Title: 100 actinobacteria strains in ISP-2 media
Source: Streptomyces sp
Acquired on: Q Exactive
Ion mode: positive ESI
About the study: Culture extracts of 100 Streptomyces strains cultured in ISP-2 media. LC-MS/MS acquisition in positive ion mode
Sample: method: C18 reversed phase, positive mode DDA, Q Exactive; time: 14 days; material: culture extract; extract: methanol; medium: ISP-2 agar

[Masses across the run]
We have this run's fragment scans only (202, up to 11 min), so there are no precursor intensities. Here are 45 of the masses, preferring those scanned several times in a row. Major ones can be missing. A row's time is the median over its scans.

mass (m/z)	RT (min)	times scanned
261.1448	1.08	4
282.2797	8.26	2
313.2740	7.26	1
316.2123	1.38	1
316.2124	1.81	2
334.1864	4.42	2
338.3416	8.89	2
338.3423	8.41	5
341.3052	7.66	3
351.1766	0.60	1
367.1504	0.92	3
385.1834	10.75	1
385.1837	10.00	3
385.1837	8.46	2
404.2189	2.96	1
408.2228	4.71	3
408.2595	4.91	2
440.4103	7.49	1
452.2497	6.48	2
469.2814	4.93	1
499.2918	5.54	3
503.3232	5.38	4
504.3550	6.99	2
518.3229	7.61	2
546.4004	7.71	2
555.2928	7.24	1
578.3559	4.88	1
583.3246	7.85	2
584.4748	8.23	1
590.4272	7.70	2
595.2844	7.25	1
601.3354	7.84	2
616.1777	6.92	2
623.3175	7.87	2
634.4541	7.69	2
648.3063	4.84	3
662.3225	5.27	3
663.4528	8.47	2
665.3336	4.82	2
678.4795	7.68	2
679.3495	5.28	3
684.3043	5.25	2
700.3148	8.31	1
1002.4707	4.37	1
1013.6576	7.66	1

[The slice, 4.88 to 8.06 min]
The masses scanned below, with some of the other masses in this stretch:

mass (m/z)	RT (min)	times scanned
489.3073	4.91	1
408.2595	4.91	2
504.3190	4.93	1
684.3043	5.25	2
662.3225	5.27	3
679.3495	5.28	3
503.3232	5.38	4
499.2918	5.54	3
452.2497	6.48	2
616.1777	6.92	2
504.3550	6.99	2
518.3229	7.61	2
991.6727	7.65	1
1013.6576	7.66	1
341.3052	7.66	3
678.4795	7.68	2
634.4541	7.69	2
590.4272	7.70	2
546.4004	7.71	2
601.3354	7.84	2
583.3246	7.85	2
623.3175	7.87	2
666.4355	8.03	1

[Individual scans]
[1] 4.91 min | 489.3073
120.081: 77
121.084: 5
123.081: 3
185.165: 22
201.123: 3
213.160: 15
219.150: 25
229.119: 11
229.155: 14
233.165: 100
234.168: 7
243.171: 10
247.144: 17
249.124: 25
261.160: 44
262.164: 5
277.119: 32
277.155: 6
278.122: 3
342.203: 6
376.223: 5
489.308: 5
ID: Likely formula C26H40N4O5 ([M+H]+, ion C26H41N4O5+).
Peak formulas, by exact mass:
- 120.081 C8H10N+
- 185.165 C10H21N2O+
- 213.160 C11H21N2O2+
- 219.150 C13H19N2O+
- 229.119 C10H17N2O4+
- 229.155 C11H21N2O3+
- 233.165 C14H21N2O+
- 243.171 C12H23N2O3+
- 247.144 C14H19N2O2+
- 249.124 C13H17N2O3+
- 261.160 C15H21N2O2+
- 277.119 C14H17N2O4+
- 277.155 C15H21N2O3+
- 342.203 C16H28N3O5+
- 376.223 C20H30N3O4+
- 489.308 precursor

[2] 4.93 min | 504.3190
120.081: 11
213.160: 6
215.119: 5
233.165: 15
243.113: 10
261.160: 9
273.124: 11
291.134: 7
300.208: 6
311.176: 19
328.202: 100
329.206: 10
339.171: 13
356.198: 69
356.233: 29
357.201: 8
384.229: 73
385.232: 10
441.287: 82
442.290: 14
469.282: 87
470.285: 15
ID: Likely formula C26H38N4O5 ([M+NH4]+, ion C26H42N5O5+).
Peak formulas, by exact mass:
- 120.081 C8H10N+
- 213.160 C11H21N2O2+
- 215.119 C13H15N2O+
- 233.165 C14H21N2O+
- 243.113 C14H15N2O2+
- 261.160 C15H21N2O2+
- 273.124 C15H17N2O3+
- 291.134 C15H19N2O4+
- 300.208 C18H26N3O+
- 311.176 C19H23N2O2+
- 328.202 C19H26N3O2+
- 356.198 C20H26N3O3+
- 356.233 C21H30N3O2+
- 384.229 C22H30N3O3+
- 441.287 C25H37N4O3+ (loss of CH5NO2)
- 469.282 C26H37N4O4+ (loss of H2O + NH3)

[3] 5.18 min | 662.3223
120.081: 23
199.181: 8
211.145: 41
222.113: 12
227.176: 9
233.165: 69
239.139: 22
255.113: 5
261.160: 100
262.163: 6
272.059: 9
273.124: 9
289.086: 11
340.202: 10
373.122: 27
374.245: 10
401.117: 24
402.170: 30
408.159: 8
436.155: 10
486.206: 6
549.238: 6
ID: Likely formula C32H47N5O8S ([M+H]+, ion C32H48N5O8S+). Class: Carboxylic acids and derivatives.
Peak formulas, by exact mass:
- 120.081 C8H10N+
- 199.181 C11H23N2O+
- 211.145 C11H19N2O2+
- 222.113 C12H16NO3+
- 227.176 C12H23N2O2+
- 233.165 C14H21N2O+
- 239.139 C12H19N2O3+
- 261.160 C15H21N2O2+
- 373.122 C19H21N2O4S+
- 374.245 C21H32N3O3+
- 401.117 C20H21N2O5S+
- 402.170 C17H28N3O6S+
- 408.159 C19H26N3O5S+
- 436.155 C20H26N3O6S+
- 486.206 C25H32N3O5S+
- 549.238 C26H37N4O7S+

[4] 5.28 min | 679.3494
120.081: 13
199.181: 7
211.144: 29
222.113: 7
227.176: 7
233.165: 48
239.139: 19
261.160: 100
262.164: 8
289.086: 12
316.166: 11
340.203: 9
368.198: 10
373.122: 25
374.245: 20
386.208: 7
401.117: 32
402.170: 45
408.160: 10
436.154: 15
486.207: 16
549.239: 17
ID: Comes out with scan 3, and together they fit one molecule, C32H47N5O8S, as [M+H]+ there and [M+NH4]+ here. So this ion is probably C32H51N6O8S+.
Peak formulas, by exact mass:
- 120.081 C8H10N+
- 199.181 C11H23N2O+
- 211.144 C11H19N2O2+
- 222.113 C12H16NO3+
- 227.176 C12H23N2O2+
- 233.165 C14H21N2O+
- 239.139 C12H19N2O3+
- 261.160 C15H21N2O2+
- 374.245 C21H32N3O3+
- 401.117 C20H21N2O5S+
- 402.170 C17H28N3O6S+
- 408.160 C19H26N3O5S+
- 436.154 C20H26N3O6S+
- 486.207 C25H32N3O5S+
- 549.239 C26H37N4O7S+

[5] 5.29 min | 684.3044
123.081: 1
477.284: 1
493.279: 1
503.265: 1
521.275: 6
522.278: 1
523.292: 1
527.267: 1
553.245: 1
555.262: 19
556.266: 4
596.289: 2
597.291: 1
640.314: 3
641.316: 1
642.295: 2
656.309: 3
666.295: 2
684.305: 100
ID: Comes out with scan 3, and the two masses fit one molecule, C32H47N5O8S, as [M+H]+ there and [M+Na]+ here. That would make the ion C32H47N5NaO8S+.
Peak formulas, by exact mass:
- 555.262 C27H40N4NaO5S+
- 640.314 C31H47N5NaO6S+ (loss of CO2)
- 656.309 C31H47N5NaO7S+ (loss of CO)
- 666.295 C32H45N5NaO7S+ (loss of H2O)
- 684.305 precursor

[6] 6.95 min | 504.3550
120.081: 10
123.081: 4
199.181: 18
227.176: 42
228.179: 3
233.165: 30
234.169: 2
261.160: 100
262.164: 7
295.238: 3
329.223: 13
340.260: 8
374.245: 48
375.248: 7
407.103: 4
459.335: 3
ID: Likely formula C27H45N5O4 ([M+H]+, ion C27H46N5O4+).
Peak formulas, by exact mass:
- 120.081 C8H10N+
- 199.181 C11H23N2O+
- 227.176 C12H23N2O2+
- 233.165 C14H21N2O+
- 261.160 C15H21N2O2+
- 329.223 C20H29N2O2+
- 340.260 C18H34N3O3+
- 374.245 C21H32N3O3+

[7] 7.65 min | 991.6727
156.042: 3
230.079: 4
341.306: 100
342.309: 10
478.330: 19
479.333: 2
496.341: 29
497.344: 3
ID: Probably PE O-19:0, C24H50NO7P, as [2M+H]+. Another ion of the same compound would help confirm this.
Peak formulas, by exact mass:
- 341.306 C21H41O3+

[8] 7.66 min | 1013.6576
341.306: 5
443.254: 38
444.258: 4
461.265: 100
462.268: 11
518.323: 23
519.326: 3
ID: Appears at about the same time as scan 7, and the two masses fit one molecule, C24H50NO7P, as [2M+H]+ there and [2M+Na]+ here. Tentatively the lipid PE O-19:0 (C24H50NO7P, [2M+Na]+). Another ion of the same compound would help confirm this.

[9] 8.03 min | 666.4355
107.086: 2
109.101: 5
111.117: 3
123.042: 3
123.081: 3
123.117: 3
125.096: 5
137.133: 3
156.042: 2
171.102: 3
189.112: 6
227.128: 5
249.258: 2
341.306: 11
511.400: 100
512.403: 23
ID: Low-mass fragments fit 125.096 C8H13O+, 109.101 C8H13+. Candidate ion formulas, none certain: C40H60NO7+ 0.45. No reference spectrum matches.

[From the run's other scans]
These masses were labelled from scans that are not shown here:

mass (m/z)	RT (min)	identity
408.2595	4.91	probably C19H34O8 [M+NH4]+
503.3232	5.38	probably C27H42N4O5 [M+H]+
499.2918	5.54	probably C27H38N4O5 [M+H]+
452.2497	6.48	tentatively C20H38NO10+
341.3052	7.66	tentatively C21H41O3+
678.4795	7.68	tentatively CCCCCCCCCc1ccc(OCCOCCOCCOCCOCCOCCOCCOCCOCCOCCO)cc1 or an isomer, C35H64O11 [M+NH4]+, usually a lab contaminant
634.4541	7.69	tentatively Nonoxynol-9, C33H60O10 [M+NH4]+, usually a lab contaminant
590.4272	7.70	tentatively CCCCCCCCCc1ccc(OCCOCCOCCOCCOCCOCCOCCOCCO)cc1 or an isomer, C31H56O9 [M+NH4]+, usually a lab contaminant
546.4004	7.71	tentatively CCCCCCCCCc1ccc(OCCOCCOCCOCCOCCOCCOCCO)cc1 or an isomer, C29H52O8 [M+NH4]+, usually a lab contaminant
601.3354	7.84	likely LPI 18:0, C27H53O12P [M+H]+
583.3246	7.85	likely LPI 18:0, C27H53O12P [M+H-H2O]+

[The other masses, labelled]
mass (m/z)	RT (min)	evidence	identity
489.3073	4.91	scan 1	probably C26H40N4O5 [M+H]+
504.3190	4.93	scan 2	probably C26H38N4O5 [M+NH4]+
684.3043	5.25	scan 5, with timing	probably [M+Na]+ of the molecule that gives 662.3225 (C32H47N5O8S)
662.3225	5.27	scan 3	probably C32H47N5O8S [M+H]+
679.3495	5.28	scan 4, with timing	probably [M+NH4]+ of the molecule that gives 662.3225 (C32H47N5O8S)
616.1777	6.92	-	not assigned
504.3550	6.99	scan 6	probably C27H45N5O4 [M+H]+
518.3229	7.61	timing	probably [M+Na]+ of the molecule that gives 991.6727 (likely PE O-19:0)
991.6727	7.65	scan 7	likely PE O-19:0, C24H50NO7P [2M+H]+
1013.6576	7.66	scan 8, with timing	probably [2M+Na]+ of the molecule that gives 991.6727 (likely PE O-19:0)
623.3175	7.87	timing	probably [M+Na]+ of the molecule that gives 601.3354 (likely LPI 18:0)
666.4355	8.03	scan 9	not assigned

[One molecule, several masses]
- At 5.27 min, 3 masses probably come from one molecule, C32H47N5O8S: 662.3225 [M+H]+, 684.3043 [M+Na]+ and 679.3495 [M+NH4]+.
- At 7.65 min, 3 masses probably come from one molecule, likely PE O-19:0 (C24H50NO7P): 991.6727 [2M+H]+, 518.3229 [M+Na]+ and 1013.6576 [2M+Na]+.
- At 7.84 min, 2 masses probably come from one molecule, likely LPI 18:0 (C27H53O12P): 601.3354 [M+H]+ and 623.3175 [M+Na]+.